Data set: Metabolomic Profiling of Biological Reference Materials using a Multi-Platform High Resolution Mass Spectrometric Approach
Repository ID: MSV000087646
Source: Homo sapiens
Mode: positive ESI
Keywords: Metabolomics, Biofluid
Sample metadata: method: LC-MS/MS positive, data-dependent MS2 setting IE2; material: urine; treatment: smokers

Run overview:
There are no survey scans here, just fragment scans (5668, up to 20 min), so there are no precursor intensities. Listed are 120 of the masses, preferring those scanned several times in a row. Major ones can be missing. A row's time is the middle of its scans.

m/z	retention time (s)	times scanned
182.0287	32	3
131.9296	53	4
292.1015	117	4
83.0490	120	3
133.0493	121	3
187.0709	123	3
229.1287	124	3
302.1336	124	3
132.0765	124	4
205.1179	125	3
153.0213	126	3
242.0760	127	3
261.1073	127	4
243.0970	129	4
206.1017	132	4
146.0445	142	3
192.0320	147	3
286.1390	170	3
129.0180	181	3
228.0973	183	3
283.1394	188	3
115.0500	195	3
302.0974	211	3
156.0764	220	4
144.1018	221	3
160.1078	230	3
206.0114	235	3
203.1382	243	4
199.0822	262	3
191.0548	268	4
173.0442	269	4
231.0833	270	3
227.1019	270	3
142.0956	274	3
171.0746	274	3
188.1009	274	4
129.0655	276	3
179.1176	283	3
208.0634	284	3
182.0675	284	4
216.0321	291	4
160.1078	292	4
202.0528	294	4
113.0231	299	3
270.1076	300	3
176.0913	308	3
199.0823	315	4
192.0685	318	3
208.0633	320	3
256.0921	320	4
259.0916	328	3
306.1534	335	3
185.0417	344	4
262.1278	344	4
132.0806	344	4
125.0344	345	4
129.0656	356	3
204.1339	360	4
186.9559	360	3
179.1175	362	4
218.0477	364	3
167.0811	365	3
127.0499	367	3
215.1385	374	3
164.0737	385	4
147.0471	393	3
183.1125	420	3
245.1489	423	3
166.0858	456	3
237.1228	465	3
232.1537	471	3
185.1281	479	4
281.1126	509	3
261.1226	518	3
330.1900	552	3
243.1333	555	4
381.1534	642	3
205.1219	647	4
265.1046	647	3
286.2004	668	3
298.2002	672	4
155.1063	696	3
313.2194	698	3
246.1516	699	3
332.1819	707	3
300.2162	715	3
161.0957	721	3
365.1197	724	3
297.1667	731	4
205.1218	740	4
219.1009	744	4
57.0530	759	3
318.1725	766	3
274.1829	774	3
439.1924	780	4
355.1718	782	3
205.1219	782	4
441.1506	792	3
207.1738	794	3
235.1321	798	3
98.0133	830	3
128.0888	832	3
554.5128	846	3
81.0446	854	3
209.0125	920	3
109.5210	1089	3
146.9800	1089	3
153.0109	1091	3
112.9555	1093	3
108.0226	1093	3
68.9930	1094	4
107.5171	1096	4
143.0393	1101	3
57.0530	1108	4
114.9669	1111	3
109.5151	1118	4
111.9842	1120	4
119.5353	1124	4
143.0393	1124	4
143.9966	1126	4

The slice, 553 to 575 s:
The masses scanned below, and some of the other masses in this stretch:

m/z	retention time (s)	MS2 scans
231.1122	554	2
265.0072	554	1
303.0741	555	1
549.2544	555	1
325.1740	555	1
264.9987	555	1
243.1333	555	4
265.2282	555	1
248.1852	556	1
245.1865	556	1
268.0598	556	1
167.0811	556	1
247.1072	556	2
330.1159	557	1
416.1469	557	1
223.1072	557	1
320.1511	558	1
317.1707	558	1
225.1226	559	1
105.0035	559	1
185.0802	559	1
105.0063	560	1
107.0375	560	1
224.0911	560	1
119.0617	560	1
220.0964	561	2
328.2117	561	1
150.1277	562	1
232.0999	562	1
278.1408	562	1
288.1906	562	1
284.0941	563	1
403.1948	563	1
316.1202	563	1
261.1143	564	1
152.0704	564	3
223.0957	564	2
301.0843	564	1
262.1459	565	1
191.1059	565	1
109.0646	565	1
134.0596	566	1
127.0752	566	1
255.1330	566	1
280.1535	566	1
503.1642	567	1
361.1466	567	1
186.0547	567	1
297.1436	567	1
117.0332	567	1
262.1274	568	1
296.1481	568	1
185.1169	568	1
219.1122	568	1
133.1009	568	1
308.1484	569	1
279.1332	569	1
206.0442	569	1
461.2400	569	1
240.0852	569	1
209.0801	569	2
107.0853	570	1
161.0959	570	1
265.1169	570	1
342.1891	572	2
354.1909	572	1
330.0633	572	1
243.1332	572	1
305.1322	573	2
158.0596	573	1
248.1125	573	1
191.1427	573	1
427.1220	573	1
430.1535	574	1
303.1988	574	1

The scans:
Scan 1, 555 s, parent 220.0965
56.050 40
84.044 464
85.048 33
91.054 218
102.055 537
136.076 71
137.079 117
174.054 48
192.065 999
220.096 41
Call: Ion formula C12H14NO3+; adduct and structure open.
Fragment ions: 56.050 = C3H6N+ | 84.044 = C4H6NO+ | 91.054 = C7H7+ | 102.055 = C4H8NO2+ | 136.076 = C8H10NO+ | 174.054 = C10H8NO2+ | 192.065 = C10H10NO3+ | 220.096 = C12H14NO3+ (precursor)

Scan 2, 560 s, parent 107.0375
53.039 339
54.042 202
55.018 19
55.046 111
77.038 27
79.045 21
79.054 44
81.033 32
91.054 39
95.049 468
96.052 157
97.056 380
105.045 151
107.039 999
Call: By mass alone: 77.038 C6H5+, 53.039 C4H5+.

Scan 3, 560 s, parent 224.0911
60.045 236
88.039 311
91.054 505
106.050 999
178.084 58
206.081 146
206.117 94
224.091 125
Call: C11H14NO4+; most likely C11H13NO4 as [M+H]+. No structure assigned. Class: Carboxylic acids and derivatives.
Structure candidates for C11H13NO4 [M+H]+, most likely first: phenylacetylserine, O=C(Cc1ccccc1)NC(CO)C(=O)O: 0.22 | something else: 0.78
Fragment ions: 60.045 = C2H6NO+ | 88.039 = C3H6NO2+ | 91.054 = C7H7+ | 106.050 = C3H8NO3+ | 206.081 = C11H12NO3+ | 224.091 = C11H14NO4+ (precursor)

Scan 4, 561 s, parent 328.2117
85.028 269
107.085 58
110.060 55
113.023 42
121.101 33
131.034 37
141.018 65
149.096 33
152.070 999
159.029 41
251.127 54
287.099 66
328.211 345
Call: Best ion formula, uncertain: C17H30NO5+. This scan alone may not settle the call.
Fragment ions: 85.028 = C4H5O2+ | 107.085 = C8H11+ | 110.060 = C6H8NO+ | 113.023 = C5H5O3+ | 141.018 = C6H5O4+ | 152.070 = C8H10NO2+ | 159.029 = C6H7O5+ | 251.127 = C14H19O4+ | 328.211 = C17H30NO5+ (precursor)

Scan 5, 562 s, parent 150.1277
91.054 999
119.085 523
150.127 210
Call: Ion formula C10H16N+; adduct and structure open. Class: Benzene and substituted derivatives.
Fragment ions: 91.054 = C7H7+ | 119.085 = C9H11+ | 150.127 = C10H16N+ (precursor)

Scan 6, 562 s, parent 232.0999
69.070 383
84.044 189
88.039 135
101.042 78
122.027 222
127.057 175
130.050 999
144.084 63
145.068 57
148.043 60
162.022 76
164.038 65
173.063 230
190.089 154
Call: C10H18NO3S+; most likely C10H17NO3S as [M+H]+. No structure assigned. Class: Carboxylic acids and derivatives.
Fragment ions: 69.070 = C5H9+ | 84.044 = C4H6NO+ | 88.039 = C3H6NO2+ | 101.042 = C5H9S+ | 122.027 = C3H8NO2S+ | 127.057 = C7H11S+ | 130.050 = C5H8NO3+ | 144.084 = C7H14NS+ | 145.068 = C7H13OS+ | 148.043 = C5H10NO2S+ | 162.022 = C5H8NO3S+ | 164.038 = C5H10NO3S+ | 173.063 = C8H13O2S+ | 190.089 = C8H16NO2S+

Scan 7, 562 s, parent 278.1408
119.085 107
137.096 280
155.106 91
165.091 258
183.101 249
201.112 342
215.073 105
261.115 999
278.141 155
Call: C12H24NO4S+; most likely C12H20O4S as [M+NH4]+. No structure assigned.
Fragment ions: 119.085 = C9H11+ | 137.096 = C9H13O+ | 155.106 = C9H15O2+ | 165.091 = C10H13O2+ | 183.101 = C10H15O3+ | 201.112 = C10H17O4+ | 215.073 = C10H15O3S+ | 261.115 = C12H21O4S+ | 278.141 = C12H24NO4S+ (precursor)

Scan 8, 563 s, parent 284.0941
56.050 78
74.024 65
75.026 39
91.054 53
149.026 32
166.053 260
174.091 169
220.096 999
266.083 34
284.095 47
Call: C13H18NO4S+; most likely C13H17NO4S as [M+H]+. No structure assigned. Class: Carboxylic acids and derivatives.
Structure candidates for C13H17NO4S [M+H]+, most likely first: 4-methylsulfinyl-2-[(2-phenylacetyl)amino]butanoic acid, CS(=O)CCC(NC(=O)Cc1ccccc1)C(=O)O (in silico): 0.22 | something else: 0.78
Fragment ions: 56.050 = C3H6N+ | 74.024 = C2H4NO2+ | 91.054 = C7H7+ | 166.053 = C5H12NO3S+ | 174.091 = C11H12NO+ | 220.096 = C12H14NO3+ | 284.095 = C13H18NO4S+ (precursor)

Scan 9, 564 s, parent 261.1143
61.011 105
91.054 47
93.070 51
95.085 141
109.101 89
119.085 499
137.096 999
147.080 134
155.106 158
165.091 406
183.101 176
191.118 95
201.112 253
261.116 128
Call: Appears at about the same time as scan 7, and together they fit one molecule, C12H20O4S, as [M+NH4]+ there and [M+H]+ here. Without that clue: By mass alone: 155.106 C9H15O2+, 137.096 C9H13O+, 119.085 C9H11+, 109.101 C8H13+, 95.085 C7H11+, 93.070 C7H9+. Formula candidates: C12H21O4S+ 0.25.

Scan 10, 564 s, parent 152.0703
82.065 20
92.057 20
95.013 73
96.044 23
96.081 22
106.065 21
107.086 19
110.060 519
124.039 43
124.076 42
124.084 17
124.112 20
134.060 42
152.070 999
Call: Ion formula C8H10NO2+; adduct and structure open. Class: Phenols.
Fragment ions: 95.013 = C5H3O2+ | 96.044 = C5H6NO+ | 96.081 = C6H10N+ | 110.060 = C6H8NO+ | 124.039 = C6H6NO2+ | 124.076 = C7H10NO+ | 134.060 = C8H8NO+ | 152.070 = C8H10NO2+ (precursor)

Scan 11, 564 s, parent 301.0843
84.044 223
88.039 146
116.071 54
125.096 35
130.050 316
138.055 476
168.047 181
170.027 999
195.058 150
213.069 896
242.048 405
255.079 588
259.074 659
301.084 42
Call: C12H17N2O5S+; most likely C12H16N2O5S as [M+H]+. No structure assigned. Class: Carboxylic acids and derivatives.
Fragment ions: 84.044 = C4H6NO+ | 88.039 = C3H6NO2+ | 116.071 = C5H10NO2+ | 130.050 = C5H8NO3+ | 138.055 = C7H8NO2+ | 168.047 = C8H10NOS+ | 170.027 = C7H8NO2S+ | 195.058 = C9H11N2OS+ | 213.069 = C9H13N2O2S+ | 242.048 = C10H12NO4S+ | 255.079 = C11H15N2O3S+ | 259.074 = C10H15N2O4S+ | 301.084 = C12H17N2O5S+ (precursor)

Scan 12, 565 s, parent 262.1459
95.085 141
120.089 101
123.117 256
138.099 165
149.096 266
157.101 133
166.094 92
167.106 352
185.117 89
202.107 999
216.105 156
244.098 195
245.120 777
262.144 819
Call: Neutral losses: NH3 to 245.120, C2H6O to 216.105. By mass alone: 123.117 C9H15+, 95.085 C7H11+.

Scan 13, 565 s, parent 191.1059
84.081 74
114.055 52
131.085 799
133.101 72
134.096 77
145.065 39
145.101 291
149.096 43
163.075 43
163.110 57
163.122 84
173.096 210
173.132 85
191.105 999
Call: Ion formula C12H15O2+; adduct and structure open.
Fragment ions: 131.085 = C10H11+ | 133.101 = C10H13+ | 145.065 = C10H9O+ | 145.101 = C11H13+ | 149.096 = C10H13O+ | 163.075 = C10H11O2+ | 163.110 = C11H15O+ | 173.096 = C12H13O+ | 191.105 = C12H15O2+ (precursor)

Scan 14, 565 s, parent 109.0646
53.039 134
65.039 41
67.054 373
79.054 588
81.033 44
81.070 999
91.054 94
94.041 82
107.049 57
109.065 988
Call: Ion formula C7H9O+; adduct and structure open.
Fragment ions: 53.039 = C4H5+ | 65.039 = C5H5+ | 67.054 = C5H7+ | 79.054 = C6H7+ | 81.033 = C5H5O+ | 81.070 = C6H9+ | 91.054 = C7H7+ | 109.065 = C7H9O+ (precursor)

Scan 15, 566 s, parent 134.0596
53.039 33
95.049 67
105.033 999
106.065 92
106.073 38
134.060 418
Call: Ion formula C8H8NO+; adduct and structure open.
Fragment ions: 95.049 = C6H7O+ | 105.033 = C7H5O+ | 106.065 = C7H8N+ | 134.060 = C8H8NO+ (precursor)

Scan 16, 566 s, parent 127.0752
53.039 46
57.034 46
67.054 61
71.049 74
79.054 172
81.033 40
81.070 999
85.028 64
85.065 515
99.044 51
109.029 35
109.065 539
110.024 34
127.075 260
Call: C7H11O2+; most likely C7H10O2 as [M+H]+. No structure assigned.
Fragment ions: 53.039 = C4H5+ | 57.034 = C3H5O+ | 67.054 = C5H7+ | 71.049 = C4H7O+ | 79.054 = C6H7+ | 81.070 = C6H9+ | 85.028 = C4H5O2+ | 85.065 = C5H9O+ | 99.044 = C5H7O2+ | 109.065 = C7H9O+ | 127.075 = C7H11O2+ (precursor)

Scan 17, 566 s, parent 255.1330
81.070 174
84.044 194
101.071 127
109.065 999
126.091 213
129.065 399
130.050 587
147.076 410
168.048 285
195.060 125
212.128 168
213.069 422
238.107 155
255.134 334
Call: Ion formula C12H19N2O4+; adduct and structure open. Class: Carboxylic acids and derivatives.
Fragment ions: 81.070 = C6H9+ | 84.044 = C4H6NO+ | 101.071 = C4H9N2O+ | 109.065 = C7H9O+ | 126.091 = C7H12NO+ | 129.065 = C5H9N2O2+ | 130.050 = C5H8NO3+ | 147.076 = C5H11N2O3+ | 212.128 = C11H18NO3+ | 238.107 = C12H16NO4+ | 255.134 = C12H19N2O4+ (precursor)

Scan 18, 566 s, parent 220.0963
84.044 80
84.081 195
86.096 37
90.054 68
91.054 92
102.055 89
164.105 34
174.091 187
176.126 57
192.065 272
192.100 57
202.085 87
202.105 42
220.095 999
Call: Ion formula C12H14NO3+; adduct and structure open.
Fragment ions: 84.044 = C4H6NO+ | 84.081 = C5H10N+ | 90.054 = C3H8NO2+ | 91.054 = C7H7+ | 102.055 = C4H8NO2+ | 174.091 = C11H12NO+ | 192.065 = C10H10NO3+ | 202.085 = C12H12NO2+ | 220.095 = C12H14NO3+ (precursor)

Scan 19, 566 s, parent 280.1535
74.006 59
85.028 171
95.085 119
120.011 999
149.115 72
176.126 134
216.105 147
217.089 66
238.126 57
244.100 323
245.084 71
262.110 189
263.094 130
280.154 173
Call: Best ion formula, uncertain: C15H22NO4+. Some main peaks are unassigned, so the spectrum may be mixed.

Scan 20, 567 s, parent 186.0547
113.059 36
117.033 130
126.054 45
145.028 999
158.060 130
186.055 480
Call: Ion formula C11H8NO2+; adduct and structure open.
Fragment ions: 117.033 = C8H5O+ | 145.028 = C9H5O2+ | 158.060 = C10H8NO+ | 186.055 = C11H8NO2+ (precursor)

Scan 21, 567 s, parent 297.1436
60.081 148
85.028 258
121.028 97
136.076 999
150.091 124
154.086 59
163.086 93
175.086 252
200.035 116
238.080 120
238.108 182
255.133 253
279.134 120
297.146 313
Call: C14H21N2O5+; most likely C14H20N2O5 as [M+H]+. No structure assigned.
Fragment ions: 60.081 = C3H10N+ | 85.028 = C4H5O2+ | 121.028 = C7H5O2+ | 136.076 = C8H10NO+ | 150.091 = C9H12NO+ | 154.086 = C8H12NO2+ | 163.086 = C9H11N2O+ | 175.086 = C10H11N2O+ | 238.108 = C12H16NO4+ | 255.133 = C12H19N2O4+ | 279.134 = C14H19N2O4+ | 297.146 = C14H21N2O5+ (precursor)

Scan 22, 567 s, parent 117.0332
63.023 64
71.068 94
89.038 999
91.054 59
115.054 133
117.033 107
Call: Best ion formula, uncertain: C8H5O+.
Fragment ions: 63.023 = C5H3+ | 89.038 = C7H5+ | 117.033 = C8H5O+ (precursor)

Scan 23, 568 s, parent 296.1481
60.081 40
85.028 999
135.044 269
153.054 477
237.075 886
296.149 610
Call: Ion formula C15H22NO5+; adduct and structure open.
Fragment ions: 60.081 = C3H10N+ | 85.028 = C4H5O2+ | 135.044 = C8H7O2+ | 153.054 = C8H9O3+ | 237.075 = C12H13O5+ | 296.149 = C15H22NO5+ (precursor)

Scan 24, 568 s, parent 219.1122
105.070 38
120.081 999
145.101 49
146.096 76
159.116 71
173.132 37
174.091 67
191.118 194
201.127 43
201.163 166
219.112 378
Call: Ion formula C12H15N2O2+; adduct and structure open. Class: Carboxylic acids and derivatives. Possibly formed in the source.
Fragment ions: 120.081 = C8H10N+ | 145.101 = C11H13+ | 146.096 = C10H12N+ | 174.091 = C11H12NO+ | 191.118 = C11H15N2O+ | 219.112 = C12H15N2O2+ (precursor)

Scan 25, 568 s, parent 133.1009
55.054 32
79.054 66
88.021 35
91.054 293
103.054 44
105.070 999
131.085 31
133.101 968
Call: Ion formula C10H13+; adduct and structure open.
Fragment ions: 79.054 = C6H7+ | 91.054 = C7H7+ | 103.054 = C8H7+ | 105.070 = C8H9+ | 133.101 = C10H13+ (precursor)

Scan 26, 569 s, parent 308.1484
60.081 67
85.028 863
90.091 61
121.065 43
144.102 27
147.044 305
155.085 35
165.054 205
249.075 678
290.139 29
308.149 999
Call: Ion formula C16H22NO5+; adduct and structure open.
Fragment ions: 60.081 = C3H10N+ | 85.028 = C4H5O2+ | 90.091 = C4H12NO+ | 121.065 = C8H9O+ | 147.044 = C9H7O2+ | 155.085 = C12H11+ | 165.054 = C9H9O3+ | 249.075 = C13H13O5+ | 308.149 = C16H22NO5+ (precursor)

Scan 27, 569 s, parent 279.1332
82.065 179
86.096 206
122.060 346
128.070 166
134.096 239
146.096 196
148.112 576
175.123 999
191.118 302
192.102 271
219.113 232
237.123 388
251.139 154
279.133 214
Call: Best ion formula, uncertain: C14H19N2O4+.
Fragment ions: 82.065 = C5H8N+ | 86.096 = C5H12N+ | 122.060 = C7H8NO+ | 128.070 = C6H10NO2+ | 134.096 = C9H12N+ | 146.096 = C10H12N+ | 148.112 = C10H14N+ | 175.123 = C11H15N2+ | 191.118 = C11H15N2O+ | 192.102 = C11H14NO2+ | 219.113 = C12H15N2O2+ | 237.123 = C12H17N2O3+ | 251.139 = C13H19N2O3+ | 279.133 = C14H19N2O4+ (precursor)

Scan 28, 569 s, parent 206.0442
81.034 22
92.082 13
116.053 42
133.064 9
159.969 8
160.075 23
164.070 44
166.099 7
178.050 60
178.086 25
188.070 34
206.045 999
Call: Tentatively xanthurenic acid, O=C(O)c1cc(O)c2cccc(O)c2n1 (C10H7NO4, [M+H]+).

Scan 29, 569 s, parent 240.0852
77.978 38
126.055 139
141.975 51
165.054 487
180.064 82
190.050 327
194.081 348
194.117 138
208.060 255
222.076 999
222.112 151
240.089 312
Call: C11H14NO5+; most likely C11H13NO5 as [M+H]+. No structure assigned.
Structure candidates for C11H13NO5 [M+H]+, most likely first: monocillinol B, C=C1OC2C=C(C(=O)OC)CC(O)C2NC1=O: 0.28 | something else: 0.72
Fragment ions: 126.055 = C6H8NO2+ | 165.054 = C9H9O3+ | 180.064 = C9H10NO3+ | 190.050 = C10H8NO3+ | 194.081 = C10H12NO3+ | 208.060 = C10H10NO4+ | 222.076 = C11H12NO4+ | 240.089 = C11H14NO5+ (precursor)

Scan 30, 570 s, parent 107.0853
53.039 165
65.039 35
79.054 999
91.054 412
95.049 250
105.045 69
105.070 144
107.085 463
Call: Ion formula C8H11+; adduct and structure open.
Fragment ions: 53.039 = C4H5+ | 79.054 = C6H7+ | 91.054 = C7H7+ | 107.085 = C8H11+ (precursor)

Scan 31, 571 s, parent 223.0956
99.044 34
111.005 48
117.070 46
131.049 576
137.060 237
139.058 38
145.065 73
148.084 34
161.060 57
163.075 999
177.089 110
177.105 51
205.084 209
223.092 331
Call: Ion formula C12H15O4+; adduct and structure open. Class: Phenols. Possibly formed in the source.
Fragment ions: 117.070 = C9H9+ | 131.049 = C9H7O+ | 137.060 = C8H9O2+ | 145.065 = C10H9O+ | 161.060 = C10H9O2+ | 163.075 = C10H11O2+

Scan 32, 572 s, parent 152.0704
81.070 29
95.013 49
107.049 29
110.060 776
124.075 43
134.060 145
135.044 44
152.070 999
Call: Ion formula C8H10NO2+; adduct and structure open.
Fragment ions: 95.013 = C5H3O2+ | 110.060 = C6H8NO+ | 124.075 = C7H10NO+ | 134.060 = C8H8NO+ | 135.044 = C8H7O2+ | 152.070 = C8H10NO2+ (precursor)

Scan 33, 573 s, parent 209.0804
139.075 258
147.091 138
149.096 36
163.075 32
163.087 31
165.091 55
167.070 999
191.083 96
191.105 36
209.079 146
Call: Ion formula C11H13O4+; adduct and structure open.
Fragment ions: 139.075 = C8H11O2+ | 165.091 = C10H13O2+ | 167.070 = C9H11O3+ | 209.079 = C11H13O4+ (precursor)

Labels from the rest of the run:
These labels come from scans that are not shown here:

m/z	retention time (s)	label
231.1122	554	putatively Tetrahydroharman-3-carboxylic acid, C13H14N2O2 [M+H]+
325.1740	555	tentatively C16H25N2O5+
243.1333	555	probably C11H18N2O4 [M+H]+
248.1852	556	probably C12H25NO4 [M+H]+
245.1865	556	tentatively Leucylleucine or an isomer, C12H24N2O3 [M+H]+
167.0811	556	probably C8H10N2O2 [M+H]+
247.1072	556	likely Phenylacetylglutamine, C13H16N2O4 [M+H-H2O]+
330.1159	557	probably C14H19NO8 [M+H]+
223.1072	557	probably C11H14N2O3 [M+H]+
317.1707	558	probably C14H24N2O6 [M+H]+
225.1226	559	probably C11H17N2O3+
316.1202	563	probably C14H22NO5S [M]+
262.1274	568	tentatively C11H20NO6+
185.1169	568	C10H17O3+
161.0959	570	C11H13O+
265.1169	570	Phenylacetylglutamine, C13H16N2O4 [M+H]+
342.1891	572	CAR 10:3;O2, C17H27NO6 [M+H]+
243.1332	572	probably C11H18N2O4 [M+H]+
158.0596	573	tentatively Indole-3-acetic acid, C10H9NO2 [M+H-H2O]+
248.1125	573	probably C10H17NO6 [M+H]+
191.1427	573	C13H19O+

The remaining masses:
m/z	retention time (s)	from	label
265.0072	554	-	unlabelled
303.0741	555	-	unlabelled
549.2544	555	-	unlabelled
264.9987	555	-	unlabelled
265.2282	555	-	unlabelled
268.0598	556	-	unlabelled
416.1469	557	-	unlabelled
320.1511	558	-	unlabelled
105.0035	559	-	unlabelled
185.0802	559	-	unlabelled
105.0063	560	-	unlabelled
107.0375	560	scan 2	unlabelled
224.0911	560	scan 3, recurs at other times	probably C11H13NO4 [M+H]+ (perhaps background, or a peak's tail)
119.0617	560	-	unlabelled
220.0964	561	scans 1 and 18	C12H14NO3+
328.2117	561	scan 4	tentatively C17H30NO5+
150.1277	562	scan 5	C10H16N+
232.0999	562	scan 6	probably C10H17NO3S [M+H]+
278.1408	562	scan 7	probably C12H20O4S [M+NH4]+
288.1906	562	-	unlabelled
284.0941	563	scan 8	probably C13H17NO4S [M+H]+
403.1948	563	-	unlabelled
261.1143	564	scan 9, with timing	probably [M+H]+ of the molecule that gives 278.1408 (C12H20O4S)
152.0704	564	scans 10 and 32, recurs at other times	C8H10NO2+ (perhaps background, or a peak's tail)
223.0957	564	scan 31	C12H15O4+
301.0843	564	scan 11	probably C12H16N2O5S [M+H]+
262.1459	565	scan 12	unlabelled
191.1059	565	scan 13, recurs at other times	C12H15O2+ (perhaps background, or a peak's tail)
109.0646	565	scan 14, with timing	probably [M+H-H2O]+ of the molecule that gives 127.0752 (C7H10O2)
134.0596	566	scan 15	C8H8NO+
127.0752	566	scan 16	probably C7H10O2 [M+H]+
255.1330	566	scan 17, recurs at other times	C12H19N2O4+ (perhaps background, or a peak's tail)
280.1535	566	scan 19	tentatively C15H22NO4+ (the spectrum may be mixed)
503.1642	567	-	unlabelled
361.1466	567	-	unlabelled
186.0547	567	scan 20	C11H8NO2+
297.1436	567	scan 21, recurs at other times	probably C14H20N2O5 [M+H]+ (perhaps background, or a peak's tail)
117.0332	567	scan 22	tentatively C8H5O+
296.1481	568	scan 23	C15H22NO5+
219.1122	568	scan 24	C12H15N2O2+
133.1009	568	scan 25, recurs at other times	C10H13+ (perhaps background, or a peak's tail)
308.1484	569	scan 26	C16H22NO5+
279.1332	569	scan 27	tentatively C14H19N2O4+
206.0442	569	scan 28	tentatively xanthurenic acid, C10H7NO4 [M+H]+
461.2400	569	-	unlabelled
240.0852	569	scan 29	probably C11H13NO5 [M+H]+
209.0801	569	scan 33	C11H13O4+
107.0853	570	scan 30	C8H11+
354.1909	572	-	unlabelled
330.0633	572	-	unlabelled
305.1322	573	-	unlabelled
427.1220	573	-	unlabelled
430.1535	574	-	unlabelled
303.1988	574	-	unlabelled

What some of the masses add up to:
- At 562 s, 2 masses probably come from one molecule, C12H20O4S: 278.1408 [M+NH4]+ and 261.1143 [M+H]+.
- At 566 s, 2 masses probably come from one molecule, C7H10O2: 127.0752 [M+H]+ and 109.0646 [M+H-H2O]+.